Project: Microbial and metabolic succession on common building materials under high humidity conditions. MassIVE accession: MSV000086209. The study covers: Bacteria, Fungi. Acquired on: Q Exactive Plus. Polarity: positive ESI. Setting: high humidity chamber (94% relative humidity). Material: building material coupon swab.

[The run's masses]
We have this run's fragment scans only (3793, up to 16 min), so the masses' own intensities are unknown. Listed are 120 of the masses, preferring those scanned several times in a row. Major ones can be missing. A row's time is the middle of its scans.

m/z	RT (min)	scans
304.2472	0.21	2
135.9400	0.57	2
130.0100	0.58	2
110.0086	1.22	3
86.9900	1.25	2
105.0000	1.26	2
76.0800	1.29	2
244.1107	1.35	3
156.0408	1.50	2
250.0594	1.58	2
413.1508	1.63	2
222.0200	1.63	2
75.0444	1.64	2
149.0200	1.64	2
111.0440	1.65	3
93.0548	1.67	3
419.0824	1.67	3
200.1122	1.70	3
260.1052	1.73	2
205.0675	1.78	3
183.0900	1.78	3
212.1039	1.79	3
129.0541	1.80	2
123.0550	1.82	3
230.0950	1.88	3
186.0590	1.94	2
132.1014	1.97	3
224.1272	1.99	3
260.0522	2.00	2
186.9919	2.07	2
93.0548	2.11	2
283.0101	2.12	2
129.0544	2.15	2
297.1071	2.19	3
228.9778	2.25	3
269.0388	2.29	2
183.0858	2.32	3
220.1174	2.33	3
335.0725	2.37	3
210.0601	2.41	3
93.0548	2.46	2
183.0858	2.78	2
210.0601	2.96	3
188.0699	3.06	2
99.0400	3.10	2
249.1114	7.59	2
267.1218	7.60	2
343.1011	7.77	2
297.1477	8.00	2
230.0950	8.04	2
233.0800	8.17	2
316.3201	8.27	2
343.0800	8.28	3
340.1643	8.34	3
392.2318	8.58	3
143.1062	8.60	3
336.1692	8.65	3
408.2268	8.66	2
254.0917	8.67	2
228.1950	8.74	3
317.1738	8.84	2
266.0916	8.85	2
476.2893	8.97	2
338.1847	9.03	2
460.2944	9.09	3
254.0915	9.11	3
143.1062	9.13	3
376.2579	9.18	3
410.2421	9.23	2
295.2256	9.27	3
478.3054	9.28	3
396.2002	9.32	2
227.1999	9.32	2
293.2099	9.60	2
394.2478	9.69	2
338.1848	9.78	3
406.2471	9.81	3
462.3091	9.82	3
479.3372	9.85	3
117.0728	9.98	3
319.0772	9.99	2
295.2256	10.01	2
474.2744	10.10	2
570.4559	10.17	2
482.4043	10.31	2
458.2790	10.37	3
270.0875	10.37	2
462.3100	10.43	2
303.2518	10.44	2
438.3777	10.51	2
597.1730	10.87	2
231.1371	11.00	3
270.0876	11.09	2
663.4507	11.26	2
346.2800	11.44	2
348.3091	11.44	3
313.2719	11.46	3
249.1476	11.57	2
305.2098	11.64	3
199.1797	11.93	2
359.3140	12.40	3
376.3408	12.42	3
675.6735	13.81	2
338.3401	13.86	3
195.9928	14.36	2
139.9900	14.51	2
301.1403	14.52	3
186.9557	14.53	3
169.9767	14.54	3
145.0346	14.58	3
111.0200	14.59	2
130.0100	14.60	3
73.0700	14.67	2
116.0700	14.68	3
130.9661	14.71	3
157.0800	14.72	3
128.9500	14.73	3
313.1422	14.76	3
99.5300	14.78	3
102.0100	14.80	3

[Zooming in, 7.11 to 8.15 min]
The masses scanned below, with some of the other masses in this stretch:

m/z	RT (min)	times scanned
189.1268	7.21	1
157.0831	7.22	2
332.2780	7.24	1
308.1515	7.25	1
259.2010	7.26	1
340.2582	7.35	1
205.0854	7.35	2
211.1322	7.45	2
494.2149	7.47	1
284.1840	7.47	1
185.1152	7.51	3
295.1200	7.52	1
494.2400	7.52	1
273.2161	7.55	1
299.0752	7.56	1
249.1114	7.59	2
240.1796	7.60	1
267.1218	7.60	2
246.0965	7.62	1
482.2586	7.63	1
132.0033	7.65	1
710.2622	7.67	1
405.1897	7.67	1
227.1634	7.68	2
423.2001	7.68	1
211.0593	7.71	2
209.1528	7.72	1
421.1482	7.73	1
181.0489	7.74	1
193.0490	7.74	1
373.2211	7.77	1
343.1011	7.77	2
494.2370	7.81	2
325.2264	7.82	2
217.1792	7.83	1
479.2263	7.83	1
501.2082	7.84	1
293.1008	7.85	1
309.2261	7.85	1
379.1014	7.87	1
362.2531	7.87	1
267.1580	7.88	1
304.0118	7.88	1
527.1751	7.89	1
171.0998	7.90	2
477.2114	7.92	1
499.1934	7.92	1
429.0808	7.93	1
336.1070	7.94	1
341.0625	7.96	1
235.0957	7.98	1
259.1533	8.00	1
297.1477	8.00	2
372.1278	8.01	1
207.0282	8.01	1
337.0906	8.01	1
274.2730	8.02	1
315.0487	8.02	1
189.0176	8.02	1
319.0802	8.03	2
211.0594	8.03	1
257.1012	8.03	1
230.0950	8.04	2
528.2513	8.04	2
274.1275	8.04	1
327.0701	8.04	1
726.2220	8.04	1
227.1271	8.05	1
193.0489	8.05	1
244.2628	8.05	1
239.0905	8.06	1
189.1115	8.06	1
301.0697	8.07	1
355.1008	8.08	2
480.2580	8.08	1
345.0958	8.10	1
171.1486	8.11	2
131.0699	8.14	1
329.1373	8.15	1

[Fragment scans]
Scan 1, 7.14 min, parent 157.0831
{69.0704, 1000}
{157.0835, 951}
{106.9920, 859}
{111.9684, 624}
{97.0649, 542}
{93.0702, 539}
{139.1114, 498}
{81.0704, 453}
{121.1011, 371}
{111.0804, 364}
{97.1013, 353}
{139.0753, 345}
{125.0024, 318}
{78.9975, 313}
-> Ion formula C6H14NaO3+; adduct and structure open. Another ion of the same compound would help confirm this. Some main peaks are unassigned, so the spectrum may be mixed.

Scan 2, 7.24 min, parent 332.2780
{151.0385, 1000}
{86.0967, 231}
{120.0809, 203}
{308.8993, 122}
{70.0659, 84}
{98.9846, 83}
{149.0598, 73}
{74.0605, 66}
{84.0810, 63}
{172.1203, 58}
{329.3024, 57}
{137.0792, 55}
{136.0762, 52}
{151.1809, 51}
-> Best ion formula, uncertain: C18H38NO4+.

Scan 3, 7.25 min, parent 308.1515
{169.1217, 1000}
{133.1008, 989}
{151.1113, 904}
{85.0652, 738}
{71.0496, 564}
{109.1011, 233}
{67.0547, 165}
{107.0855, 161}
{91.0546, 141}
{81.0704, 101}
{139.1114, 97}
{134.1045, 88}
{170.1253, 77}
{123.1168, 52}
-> Ion formula C13H26NO5S+; adduct and structure open. Class: Carboxylic acids and derivatives.
Peak assignments:
m/z 169.1217 C10H17O2+
m/z 151.1113 C10H15O+
m/z 139.1114 C9H15O+
m/z 133.1008 C10H13+
m/z 123.1168 C9H15+
m/z 109.1011 C8H13+
m/z 107.0855 C8H11+
m/z 91.0546 C7H7+
m/z 85.0652 C5H9O+
m/z 81.0704 C6H9+
m/z 71.0496 C4H7O+
m/z 67.0547 C5H7+

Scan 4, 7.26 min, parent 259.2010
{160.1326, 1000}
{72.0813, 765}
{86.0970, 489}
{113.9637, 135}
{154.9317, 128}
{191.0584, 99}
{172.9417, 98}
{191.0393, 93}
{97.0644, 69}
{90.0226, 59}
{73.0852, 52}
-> Ion C13H27N2O3+, likely [M+H]+ of C13H26N2O3; structure open. Class: Carboxylic acids and derivatives.
Possible structures for C13H26N2O3 [M+H]+ (probability):
CCOC(=O)C(NC(=O)C(N)C(C)C)C(C)CC (in silico): 13%
other: 87%
Peak assignments:
m/z 160.1326 C8H18NO2+ (loss of C5H9NO)
m/z 97.0644 C6H9O+
m/z 86.0970 C5H12N+
m/z 72.0813 C4H10N+

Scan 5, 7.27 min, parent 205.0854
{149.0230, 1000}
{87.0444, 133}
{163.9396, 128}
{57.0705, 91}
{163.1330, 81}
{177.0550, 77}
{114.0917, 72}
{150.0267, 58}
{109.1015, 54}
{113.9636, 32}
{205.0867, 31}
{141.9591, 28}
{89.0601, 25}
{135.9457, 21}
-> Tentatively Monobutyl phthalate, CCCCOC(=O)c1ccccc1C(=O)O (C12H14O4, [M+H-H2O]+).
Possible structures for C12H14O4 [M+H-H2O]+ (probability):
Monobutyl phthalate, CCCCOC(=O)c1ccccc1C(=O)O: 63%
other: 37%
Peak assignments:
m/z 205.0867 precursor
m/z 177.0550 C10H9O3+ (loss of C2H4)
m/z 149.0230 C8H5O3+ (loss of C4H8)
m/z 87.0444 C4H7O2+
m/z 57.0705 C4H9+

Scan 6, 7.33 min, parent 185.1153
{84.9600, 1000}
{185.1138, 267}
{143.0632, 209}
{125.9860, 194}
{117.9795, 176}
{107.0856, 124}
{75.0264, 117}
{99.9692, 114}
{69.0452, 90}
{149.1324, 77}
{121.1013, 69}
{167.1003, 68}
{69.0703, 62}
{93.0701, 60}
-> Small ions: 107.0856 C8H11+. Formula: undetermined. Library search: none.

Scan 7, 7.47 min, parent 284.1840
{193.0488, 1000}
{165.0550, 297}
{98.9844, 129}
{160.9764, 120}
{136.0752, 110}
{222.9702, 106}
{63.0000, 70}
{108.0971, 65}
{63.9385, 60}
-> Best ion formula, uncertain: C15H26NO4+. The call may need more than this one scan. Some main peaks are unassigned, so the spectrum may be mixed.

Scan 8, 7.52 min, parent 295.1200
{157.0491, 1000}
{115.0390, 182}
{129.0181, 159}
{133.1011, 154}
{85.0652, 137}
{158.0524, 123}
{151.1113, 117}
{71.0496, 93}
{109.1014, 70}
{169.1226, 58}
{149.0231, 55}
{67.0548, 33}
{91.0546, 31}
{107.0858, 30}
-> Ranked ion formulas (unconfirmed): C12H23O6S+ 0.85. The first would be C12H22O6S as [M+H]+. If C12H23O6S+: fragments: 169.1226 C10H17O2+, 157.0491 C7H9O4+, 151.1113 C10H15O+, 149.0231 C8H5O3+, 133.1011 C10H13+, 129.0181 C5H5O4+, 115.0390 C5H7O3+, 109.1014 C8H13+, 85.0652 C5H9O+, 71.0496 C4H7O+. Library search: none.

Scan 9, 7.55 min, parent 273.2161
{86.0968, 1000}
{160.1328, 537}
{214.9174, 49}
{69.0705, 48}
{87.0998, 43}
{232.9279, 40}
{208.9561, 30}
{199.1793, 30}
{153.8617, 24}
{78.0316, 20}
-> Ion C14H29N2O3+, likely [M+H]+ of C14H28N2O3; structure open. Class: Carboxylic acids and derivatives.
Peak assignments:
m/z 160.1328 C8H18NO2+
m/z 86.0968 C5H12N+
m/z 69.0705 C5H9+

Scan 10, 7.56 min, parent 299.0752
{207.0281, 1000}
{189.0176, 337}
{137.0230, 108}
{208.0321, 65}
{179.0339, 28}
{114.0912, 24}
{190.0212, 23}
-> Best ion formula, uncertain: C13H15O8+.
Peak assignments:
m/z 207.0281 C10H7O5+ (loss of C3H8O3)
m/z 137.0230 C7H5O3+

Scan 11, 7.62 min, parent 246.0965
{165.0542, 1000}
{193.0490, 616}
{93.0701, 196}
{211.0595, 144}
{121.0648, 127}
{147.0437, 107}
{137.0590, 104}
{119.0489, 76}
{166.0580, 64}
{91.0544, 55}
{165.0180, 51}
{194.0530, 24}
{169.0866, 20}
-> Ion C10H16NO6+, likely [M+NH4]+ of C10H12O6; structure open.
Peak assignments:
m/z 211.0595 C10H11O5+ (loss of H2O + NH3)
m/z 193.0490 C10H9O4+ (loss of 2 H2O + NH3)
m/z 165.0542 C9H9O3+
m/z 165.0180 C8H5O4+
m/z 147.0437 C9H7O2+
m/z 137.0590 C8H9O2+
m/z 121.0648 C8H9O+
m/z 119.0489 C8H7O+
m/z 93.0701 C7H9+
m/z 91.0544 C7H7+

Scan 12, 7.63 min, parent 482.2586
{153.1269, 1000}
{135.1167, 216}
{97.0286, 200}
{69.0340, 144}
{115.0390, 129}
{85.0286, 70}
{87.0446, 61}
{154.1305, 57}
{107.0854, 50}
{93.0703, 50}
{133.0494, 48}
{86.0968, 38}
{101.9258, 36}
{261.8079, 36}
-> Ion C21H40NO11+, likely [M+NH4]+ of C21H36O11; structure open.
Possible structures for C21H36O11 [M+NH4]+ (probability):
C=CC1(C)CCC(C(C)(C)OC2OC(COC3OCC(O)(CO)C3O)C(O)C(O)C2O)O1: 13%
CC1(C)C2CCC(O)(COC3OC(COC4OCC(O)(CO)C4O)C(O)C(O)C3O)C1C2: 4%
CC1(C)OC2(C)CCC1CC2OC1OC(COC2OCC(O)(CO)C2O)C(O)C(O)C1O: 4%
Linalool oxide D 3-[apiosyl-(1->6)-glucoside], C=CC1(C)CCC(OC2OC(COC3OCC(O)(CO)C3O)C(O)C(O)C2O)C(C)(C)O1: 4%
other: 75%
Peak assignments:
m/z 153.1269 C10H17O+
m/z 135.1167 C10H15+
m/z 133.0494 C5H9O4+
m/z 115.0390 C5H7O3+
m/z 107.0854 C8H11+
m/z 97.0286 C5H5O2+
m/z 93.0703 C7H9+
m/z 87.0446 C4H7O2+
m/z 85.0286 C4H5O2+
m/z 69.0340 C4H5O+

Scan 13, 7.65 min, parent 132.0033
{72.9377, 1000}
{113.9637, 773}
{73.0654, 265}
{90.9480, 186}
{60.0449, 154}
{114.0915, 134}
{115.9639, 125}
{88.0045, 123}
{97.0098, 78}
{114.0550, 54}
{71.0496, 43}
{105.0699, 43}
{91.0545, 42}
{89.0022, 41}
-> Formula: undetermined. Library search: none.

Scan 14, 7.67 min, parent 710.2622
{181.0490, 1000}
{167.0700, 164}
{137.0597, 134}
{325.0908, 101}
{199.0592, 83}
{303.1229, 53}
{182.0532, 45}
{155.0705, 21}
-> Ion C33H44NO16+, likely [M+NH4]+ of C33H40O16; structure open.
Peak assignments:
m/z 325.0908 C15H17O8+
m/z 303.1229 C17H19O5+
m/z 199.0592 C9H11O5+
m/z 181.0490 C9H9O4+
m/z 167.0700 C9H11O3+
m/z 137.0597 C8H9O2+

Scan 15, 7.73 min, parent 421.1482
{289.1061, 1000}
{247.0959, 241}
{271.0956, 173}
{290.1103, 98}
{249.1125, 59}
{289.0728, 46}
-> Ion C21H25O9+, likely [M+H]+ of C21H24O9; structure open.
Peak assignments:
m/z 289.1061 C16H17O5+
m/z 271.0956 C16H15O4+
m/z 249.1125 C14H17O4+
m/z 247.0959 C14H15O4+

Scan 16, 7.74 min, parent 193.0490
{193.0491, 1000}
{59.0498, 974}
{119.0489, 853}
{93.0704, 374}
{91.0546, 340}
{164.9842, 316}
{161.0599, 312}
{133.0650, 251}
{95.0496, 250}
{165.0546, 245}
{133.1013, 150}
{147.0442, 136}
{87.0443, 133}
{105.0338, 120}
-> Ion formula C10H9O4+; adduct and structure open.
Peak assignments:
m/z 193.0491 precursor
m/z 165.0546 C9H9O3+ (loss of CO)
m/z 147.0442 C9H7O2+ (loss of CH2O2)
m/z 119.0489 C8H7O+ (loss of C2H2O3)
m/z 105.0338 C7H5O+ (loss of C3H4O3)
m/z 95.0496 C6H7O+ (loss of C4H2O3)
m/z 93.0704 C7H9+ (loss of C3O4)
m/z 91.0546 C7H7+

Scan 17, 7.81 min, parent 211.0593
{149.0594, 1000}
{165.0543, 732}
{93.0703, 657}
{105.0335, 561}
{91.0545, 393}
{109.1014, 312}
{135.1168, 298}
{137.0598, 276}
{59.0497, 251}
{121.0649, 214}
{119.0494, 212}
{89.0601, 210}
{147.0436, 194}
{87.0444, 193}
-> Ion C10H11O5+, likely [M+H]+ of C10H10O5; structure open.
Peak assignments:
m/z 165.0543 C9H9O3+ (loss of CH2O2)
m/z 149.0594 C9H9O2+ (loss of CH2O3)
m/z 147.0436 C9H7O2+ (loss of CH2O2 + H2O)
m/z 137.0598 C8H9O2+ (loss of C2H2O3)
m/z 121.0649 C8H9O+ (loss of C2H2O4)
m/z 119.0494 C8H7O+ (loss of C2H4O4)
m/z 105.0335 C7H5O+
m/z 93.0703 C7H9+
m/z 91.0545 C7H7+
m/z 87.0444 C4H7O2+
m/z 59.0497 C3H7O+

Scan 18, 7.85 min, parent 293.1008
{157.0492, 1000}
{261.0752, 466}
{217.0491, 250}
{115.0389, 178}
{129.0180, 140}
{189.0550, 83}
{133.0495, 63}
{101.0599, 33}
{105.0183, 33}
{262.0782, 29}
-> Ion C15H17O6+, likely [M+H]+ of C15H16O6; structure open. This scan alone may not settle the call.
Peak assignments:
m/z 261.0752 C14H13O5+ (loss of CH4O)
m/z 217.0491 C12H9O4+ (loss of C3H8O2)
m/z 189.0550 C11H9O3+
m/z 157.0492 C7H9O4+
m/z 133.0495 C5H9O4+
m/z 129.0180 C5H5O4+
m/z 115.0389 C5H7O3+

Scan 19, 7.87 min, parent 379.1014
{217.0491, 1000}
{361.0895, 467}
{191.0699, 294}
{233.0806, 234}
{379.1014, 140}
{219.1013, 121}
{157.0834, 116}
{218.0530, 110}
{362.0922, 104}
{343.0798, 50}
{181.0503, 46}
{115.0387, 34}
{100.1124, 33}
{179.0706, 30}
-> Best ion formula, uncertain: C18H19O9+.
Peak assignments:
m/z 379.1014 precursor
m/z 361.0895 C18H17O8+ (loss of H2O)
m/z 343.0798 C18H15O7+ (loss of 2 H2O)
m/z 233.0806 C13H13O4+
m/z 219.1013 C13H15O3+
m/z 217.0491 C12H9O4+
m/z 191.0699 C11H11O3+
m/z 181.0503 C9H9O4+

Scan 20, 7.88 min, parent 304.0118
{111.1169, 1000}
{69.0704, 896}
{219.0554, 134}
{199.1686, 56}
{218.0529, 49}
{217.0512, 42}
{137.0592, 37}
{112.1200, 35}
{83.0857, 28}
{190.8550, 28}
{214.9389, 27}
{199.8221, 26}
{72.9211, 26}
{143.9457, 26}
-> Small ions: 69.0704 C5H9+. Formula: undetermined. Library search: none.

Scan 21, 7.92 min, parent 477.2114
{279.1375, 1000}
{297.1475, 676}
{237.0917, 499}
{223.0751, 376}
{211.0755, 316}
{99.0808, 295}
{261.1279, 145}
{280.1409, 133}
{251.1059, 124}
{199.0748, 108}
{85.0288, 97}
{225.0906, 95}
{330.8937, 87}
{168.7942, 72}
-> Ion C25H33O9+, likely [M+H]+ of C25H32O9; structure open.
Peak assignments:
m/z 297.1475 C19H21O3+
m/z 279.1375 C19H19O2+
m/z 261.1279 C19H17O+
m/z 251.1059 C17H15O2+
m/z 237.0917 C16H13O2+
m/z 225.0906 C15H13O2+
m/z 223.0751 C15H11O2+
m/z 211.0755 C14H11O2+
m/z 199.0748 C13H11O2+
m/z 99.0808 C6H11O+
m/z 85.0288 C4H5O2+

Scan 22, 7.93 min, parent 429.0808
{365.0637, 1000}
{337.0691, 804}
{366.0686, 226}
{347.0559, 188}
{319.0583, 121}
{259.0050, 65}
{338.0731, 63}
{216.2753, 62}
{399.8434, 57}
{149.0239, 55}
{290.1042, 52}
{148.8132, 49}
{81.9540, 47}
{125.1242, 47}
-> Best ion formula, uncertain: C21H17O10+.
Peak assignments:
m/z 365.0637 C20H13O7+ (loss of CH2O2 + H2O)
m/z 347.0559 C20H11O6+
m/z 337.0691 C19H13O6+ (loss of C2H4O4)
m/z 319.0583 C19H11O5+
m/z 149.0239 C8H5O3+

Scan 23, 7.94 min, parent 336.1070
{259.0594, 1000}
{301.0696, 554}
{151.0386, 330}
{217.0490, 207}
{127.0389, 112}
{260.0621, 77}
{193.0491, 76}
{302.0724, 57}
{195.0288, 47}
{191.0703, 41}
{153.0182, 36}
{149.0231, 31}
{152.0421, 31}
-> Ion formula C16H18NO7+; adduct and structure open. Class: Benzopyrans.
Peak assignments:
m/z 301.0696 C16H13O6+ (loss of H2O + NH3)
m/z 259.0594 C14H11O5+ (loss of C2H7NO2)
m/z 217.0490 C12H9O4+
m/z 195.0288 C9H7O5+
m/z 193.0491 C10H9O4+
m/z 191.0703 C11H11O3+
m/z 151.0386 C8H7O3+
m/z 127.0389 C6H7O3+

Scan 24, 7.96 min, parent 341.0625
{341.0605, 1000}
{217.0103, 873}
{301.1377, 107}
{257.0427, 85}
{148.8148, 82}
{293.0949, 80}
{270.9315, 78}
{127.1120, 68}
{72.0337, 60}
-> Small ions: 127.1120 C8H15O+. Ranked ion formulas (unconfirmed): C11H18O10P+ 0.21. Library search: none.

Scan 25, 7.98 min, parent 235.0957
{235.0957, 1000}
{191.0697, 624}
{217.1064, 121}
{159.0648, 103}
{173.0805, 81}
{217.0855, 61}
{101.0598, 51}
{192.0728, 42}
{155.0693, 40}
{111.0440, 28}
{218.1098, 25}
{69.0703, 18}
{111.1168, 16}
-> Ion C13H15O4+, likely [M+H]+ of C13H14O4; structure open.
Possible structures for C13H14O4 [M+H]+ (probability):
7-hydroxy-2-[(2S)-2-hydroxypropyl]-5-methylchromen-4-one, Cc1cc(O)cc2oc(CC(C)O)cc(=O)c12: 14%
5-Hydroxy-2-(2-hydroxypropyl)-7-methyl-4H-chromen-4-one, Cc1cc(O)c2c(=O)cc(CC(C)O)oc2c1: 3%
other: 83%
Peak assignments:
m/z 235.0957 precursor
m/z 217.0855 C13H13O3+ (loss of H2O)
m/z 191.0697 C11H11O3+ (loss of C2H4O)
m/z 159.0648 C7H11O4+ (loss of C6H4)
m/z 155.0693 C8H11O3+ (loss of C5H4O)
m/z 111.0440 C6H7O2+
m/z 101.0598 C5H9O2+

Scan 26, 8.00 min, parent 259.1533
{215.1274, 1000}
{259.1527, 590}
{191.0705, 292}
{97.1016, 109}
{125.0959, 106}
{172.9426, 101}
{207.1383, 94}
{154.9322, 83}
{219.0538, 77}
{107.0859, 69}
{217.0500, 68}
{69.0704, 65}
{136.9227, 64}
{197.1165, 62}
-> Ion formula C13H23O5+; adduct and structure open.
Possible structures (probability):
bis(2-hydroxyethyl) nonanedioate, O=C(CCCCCCCC(=O)OCCO)OCCO as [M+H-H2O]+: 24%
1,4,7-trioxacyclohexadecane-8,16-dione, O=C1CCCCCCCC(=O)OCCOCCO1 as [M+H]+: 16%
9-[2-(2-hydroxyethoxy)ethoxy]-9-oxononanoic acid, O=C(O)CCCCCCCC(=O)OCCOCCO as [M+H-H2O]+: 7%
other: 53%
Peak assignments:
m/z 259.1527 precursor
m/z 215.1274 C11H19O4+ (loss of C2H4O)
m/z 197.1165 C11H17O3+ (loss of C2H6O2)
m/z 125.0959 C8H13O+
m/z 107.0859 C8H11+
m/z 97.1016 C7H13+
m/z 69.0704 C5H9+

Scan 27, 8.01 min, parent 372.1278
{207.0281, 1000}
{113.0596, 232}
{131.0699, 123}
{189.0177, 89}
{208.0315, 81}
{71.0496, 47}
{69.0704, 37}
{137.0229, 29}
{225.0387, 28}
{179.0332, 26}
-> Ion formula C16H22NO9+; adduct and structure open.
Peak assignments:
m/z 207.0281 C10H7O5+
m/z 131.0699 C6H11O3+
m/z 113.0596 C6H9O2+
m/z 71.0496 C4H7O+

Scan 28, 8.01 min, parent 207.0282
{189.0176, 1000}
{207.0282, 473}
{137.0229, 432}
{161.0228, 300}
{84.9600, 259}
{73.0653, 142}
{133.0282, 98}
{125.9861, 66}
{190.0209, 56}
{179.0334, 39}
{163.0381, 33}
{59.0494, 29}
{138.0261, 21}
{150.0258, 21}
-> Ion formula C10H7O5+; adduct and structure open.
Peak assignments:
m/z 207.0282 precursor
m/z 161.0228 C9H5O3+ (loss of CH2O2)
m/z 137.0229 C7H5O3+ (loss of C3H2O2)
m/z 133.0282 C8H5O2+ (loss of C2H2O3)

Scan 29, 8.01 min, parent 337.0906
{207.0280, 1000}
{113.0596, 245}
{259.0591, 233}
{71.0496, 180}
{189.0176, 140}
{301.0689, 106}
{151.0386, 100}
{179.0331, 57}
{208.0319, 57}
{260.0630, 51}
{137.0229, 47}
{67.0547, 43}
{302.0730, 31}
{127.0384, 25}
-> Ion formula C16H17O8+; adduct and structure open.
Peak assignments:
m/z 301.0689 C16H13O6+ (loss of 2 H2O)
m/z 259.0591 C14H11O5+ (loss of C2H6O3)
m/z 207.0280 C10H7O5+
m/z 179.0331 C9H7O4+
m/z 151.0386 C8H7O3+
m/z 137.0229 C7H5O3+
m/z 113.0596 C6H9O2+
m/z 71.0496 C4H7O+
m/z 67.0547 C5H7+

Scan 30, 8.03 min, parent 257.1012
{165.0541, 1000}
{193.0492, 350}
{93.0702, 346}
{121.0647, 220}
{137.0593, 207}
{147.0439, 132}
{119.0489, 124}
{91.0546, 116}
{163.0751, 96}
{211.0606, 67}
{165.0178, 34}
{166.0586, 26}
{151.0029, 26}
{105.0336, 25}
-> Ion C12H17O6+, likely [M+H]+ of C12H16O6; structure open.
Peak assignments:
m/z 211.0606 C10H11O5+ (loss of C2H6O)
m/z 193.0492 C10H9O4+
m/z 165.0541 C9H9O3+ (loss of C3H8O3)
m/z 163.0751 C10H11O2+ (loss of C2H6O4)
m/z 147.0439 C9H7O2+
m/z 137.0593 C8H9O2+
m/z 121.0647 C8H9O+
m/z 119.0489 C8H7O+
m/z 93.0702 C7H9+
m/z 91.0546 C7H7+

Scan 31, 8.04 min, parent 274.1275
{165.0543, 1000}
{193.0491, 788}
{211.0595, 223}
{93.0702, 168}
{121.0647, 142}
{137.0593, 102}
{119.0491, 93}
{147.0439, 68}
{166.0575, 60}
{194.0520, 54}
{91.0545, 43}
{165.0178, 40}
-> Elutes with scan 30, and the two masses fit one molecule, C12H16O6, as [M+H]+ there and [M+NH4]+ here. So this ion is probably C12H20NO6+.
Peak assignments:
m/z 211.0595 C10H11O5+
m/z 193.0491 C10H9O4+
m/z 165.0543 C9H9O3+
m/z 147.0439 C9H7O2+
m/z 137.0593 C8H9O2+
m/z 121.0647 C8H9O+
m/z 119.0491 C8H7O+
m/z 93.0702 C7H9+
m/z 91.0545 C7H7+

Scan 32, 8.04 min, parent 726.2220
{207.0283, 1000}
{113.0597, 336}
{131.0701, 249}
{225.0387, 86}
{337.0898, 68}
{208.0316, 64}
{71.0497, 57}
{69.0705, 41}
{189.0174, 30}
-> Best ion formula, uncertain: C32H40NO18+.
Peak assignments:
m/z 337.0898 C16H17O8+
m/z 225.0387 C10H9O6+
m/z 207.0283 C10H7O5+
m/z 131.0701 C6H11O3+
m/z 113.0597 C6H9O2+
m/z 71.0497 C4H7O+
m/z 69.0705 C5H9+

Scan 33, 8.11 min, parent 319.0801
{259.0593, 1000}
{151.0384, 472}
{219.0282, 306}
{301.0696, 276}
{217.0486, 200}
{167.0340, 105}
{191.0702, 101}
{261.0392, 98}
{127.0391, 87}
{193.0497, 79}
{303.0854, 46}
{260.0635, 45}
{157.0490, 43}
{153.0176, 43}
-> [M+H]+ of C16H14O7. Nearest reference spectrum Octoketide 4b, c1c(O)cc(C)c2c1OC(O)(Cc1cc(=O)cc(O)o1)CC2=O; the fit is partial, so an isomer is as likely.
Peak assignments:
m/z 301.0696 C16H13O6+ (loss of H2O)
m/z 259.0593 C14H11O5+ (loss of C2H4O2)
m/z 217.0486 C12H9O4+
m/z 193.0497 C10H9O4+
m/z 191.0702 C11H11O3+
m/z 153.0176 C7H5O4+
m/z 151.0384 C8H7O3+
m/z 127.0391 C6H7O3+

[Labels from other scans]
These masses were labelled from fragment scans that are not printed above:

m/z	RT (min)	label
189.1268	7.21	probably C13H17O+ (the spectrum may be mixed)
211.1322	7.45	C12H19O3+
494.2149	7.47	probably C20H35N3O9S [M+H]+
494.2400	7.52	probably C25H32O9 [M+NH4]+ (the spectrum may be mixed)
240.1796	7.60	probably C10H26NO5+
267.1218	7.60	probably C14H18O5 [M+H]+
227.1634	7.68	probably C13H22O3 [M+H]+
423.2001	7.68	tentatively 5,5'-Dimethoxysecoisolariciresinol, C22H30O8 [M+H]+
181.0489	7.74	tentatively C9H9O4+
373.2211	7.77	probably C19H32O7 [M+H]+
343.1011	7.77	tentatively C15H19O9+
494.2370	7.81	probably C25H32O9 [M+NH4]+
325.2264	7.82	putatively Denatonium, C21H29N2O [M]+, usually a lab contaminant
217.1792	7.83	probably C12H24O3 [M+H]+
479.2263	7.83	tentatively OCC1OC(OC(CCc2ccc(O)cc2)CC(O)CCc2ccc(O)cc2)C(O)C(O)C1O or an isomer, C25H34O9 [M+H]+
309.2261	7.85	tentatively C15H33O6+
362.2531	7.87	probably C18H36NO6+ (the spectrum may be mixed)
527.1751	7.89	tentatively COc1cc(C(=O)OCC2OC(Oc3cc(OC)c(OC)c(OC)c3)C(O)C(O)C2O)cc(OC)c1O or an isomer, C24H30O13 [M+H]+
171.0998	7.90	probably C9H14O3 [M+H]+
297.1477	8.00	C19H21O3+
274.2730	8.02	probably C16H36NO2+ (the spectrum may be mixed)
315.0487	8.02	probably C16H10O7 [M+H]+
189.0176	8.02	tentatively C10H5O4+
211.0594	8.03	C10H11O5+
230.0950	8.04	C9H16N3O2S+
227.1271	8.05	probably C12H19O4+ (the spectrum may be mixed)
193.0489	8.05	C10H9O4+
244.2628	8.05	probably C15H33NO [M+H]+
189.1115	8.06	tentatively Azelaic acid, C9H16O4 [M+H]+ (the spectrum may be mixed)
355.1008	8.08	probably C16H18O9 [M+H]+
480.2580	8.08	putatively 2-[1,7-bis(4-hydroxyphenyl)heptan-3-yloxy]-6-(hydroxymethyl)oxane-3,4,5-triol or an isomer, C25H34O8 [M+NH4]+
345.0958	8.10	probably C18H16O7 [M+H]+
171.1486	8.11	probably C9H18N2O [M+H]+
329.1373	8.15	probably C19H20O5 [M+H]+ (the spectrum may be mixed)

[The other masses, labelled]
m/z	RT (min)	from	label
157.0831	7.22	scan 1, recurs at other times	probably C6H14NaO3+ (the spectrum may be mixed) (perhaps background, or a peak's tail)
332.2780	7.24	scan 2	tentatively C18H38NO4+
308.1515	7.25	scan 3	C13H26NO5S+
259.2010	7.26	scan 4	probably C13H26N2O3 [M+H]+
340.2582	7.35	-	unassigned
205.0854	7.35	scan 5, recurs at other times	tentatively Monobutyl phthalate, C12H14O4 [M+H-H2O]+, usually a lab contaminant (perhaps background, or a peak's tail)
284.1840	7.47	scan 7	tentatively C15H26NO4+ (the spectrum may be mixed)
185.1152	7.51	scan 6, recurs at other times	unassigned (perhaps background, or a peak's tail)
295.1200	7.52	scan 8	unassigned
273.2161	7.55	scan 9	probably C14H28N2O3 [M+H]+
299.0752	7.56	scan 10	tentatively C13H15O8+
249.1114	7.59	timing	probably [M+H-H2O]+ of the molecule that gives 267.1218 (C14H18O5)
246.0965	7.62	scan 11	probably C10H12O6 [M+NH4]+
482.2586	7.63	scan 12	probably C21H36O11 [M+NH4]+
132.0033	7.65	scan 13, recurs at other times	unassigned (perhaps background, or a peak's tail)
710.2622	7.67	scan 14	probably C33H40O16 [M+NH4]+
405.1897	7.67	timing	probably [M+H-H2O]+ of the molecule that gives 423.2001 (tentatively 5,5'-Dimethoxysecoisolariciresinol)
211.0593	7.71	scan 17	probably C10H10O5 [M+H]+
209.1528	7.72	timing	probably [M+H-H2O]+ of the molecule that gives 227.1634 (C13H22O3)
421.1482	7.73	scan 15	probably C21H24O9 [M+H]+
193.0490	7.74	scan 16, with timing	probably [M+H-H2O]+ of the molecule that gives 211.0593 (C10H10O5)
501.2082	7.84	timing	probably [M+Na]+ of the molecule that gives 479.2263 (C25H34O9)
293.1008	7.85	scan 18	probably C15H16O6 [M+H]+
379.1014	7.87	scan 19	tentatively C18H19O9+
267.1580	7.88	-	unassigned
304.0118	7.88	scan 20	unassigned
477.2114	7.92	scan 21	probably C25H32O9 [M+H]+
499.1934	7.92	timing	probably [M+Na]+ of the molecule that gives 477.2114 (C25H32O9)
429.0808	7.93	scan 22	tentatively C21H17O10+
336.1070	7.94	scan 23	C16H18NO7+
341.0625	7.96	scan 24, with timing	probably [M+Na]+ of the molecule that gives 319.0802 (tentatively Octoketide 4b or an isomer)
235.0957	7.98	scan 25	probably C13H14O4 [M+H]+
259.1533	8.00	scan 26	C13H23O5+
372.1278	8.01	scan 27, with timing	probably [M+NH4]+ of the molecule that gives 355.1008 (C16H18O9)
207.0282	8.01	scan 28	C10H7O5+
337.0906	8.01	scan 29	C16H17O8+
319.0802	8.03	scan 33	tentatively Octoketide 4b or an isomer, C16H14O7 [M+H]+
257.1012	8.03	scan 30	probably C12H16O6 [M+H]+
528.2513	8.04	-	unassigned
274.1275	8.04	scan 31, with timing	probably [M+NH4]+ of the molecule that gives 257.1012 (C12H16O6)
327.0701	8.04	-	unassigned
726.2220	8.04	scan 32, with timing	probably [2M+NH4]+ of the molecule that gives 355.1008 (C16H18O9)
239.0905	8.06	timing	probably [M+H-H2O]+ of the molecule that gives 257.1012 (C12H16O6)
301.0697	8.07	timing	probably [M+H-H2O]+ of the molecule that gives 319.0802 (tentatively Octoketide 4b or an isomer)
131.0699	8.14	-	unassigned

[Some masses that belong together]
- At 7.60 min, 2 masses probably come from one molecule, C14H18O5: 267.1218 [M+H]+ and 249.1114 [M+H-H2O]+.
- At 7.68 min, 2 masses probably come from one molecule, C13H22O3: 227.1634 [M+H]+ and 209.1528 [M+H-H2O]+.
- At 7.68 min, 2 masses probably come from one molecule, tentatively 5,5'-Dimethoxysecoisolariciresinol (C22H30O8): 423.2001 [M+H]+ and 405.1897 [M+H-H2O]+.
- At 7.71 min, 2 masses probably come from one molecule, C10H10O5: 211.0593 [M+H]+ and 193.0490 [M+H-H2O]+.
- At 7.83 min, 2 masses probably come from one molecule, tentatively OCC1OC(OC(CCc2ccc(O)cc2)CC(O)CCc2ccc(O)cc2)C(O)C(O)C1O or an isomer (C25H34O9): 479.2263 [M+H]+ and 501.2082 [M+Na]+.
- At 7.92 min, 2 masses probably come from one molecule, C25H32O9: 477.2114 [M+H]+ and 499.1934 [M+Na]+.
- At 8.03 min, 3 masses probably come from one molecule, tentatively Octoketide 4b or an isomer (C16H14O7): 319.0802 [M+H]+, 341.0625 [M+Na]+ and 301.0697 [M+H-H2O]+.
- At 8.03 min, 3 masses probably come from one molecule, C12H16O6: 257.1012 [M+H]+, 274.1275 [M+NH4]+ and 239.0905 [M+H-H2O]+.
- At 8.08 min, 3 masses probably come from one molecule, C16H18O9: 355.1008 [M+H]+, 372.1278 [M+NH4]+ and 726.2220 [2M+NH4]+.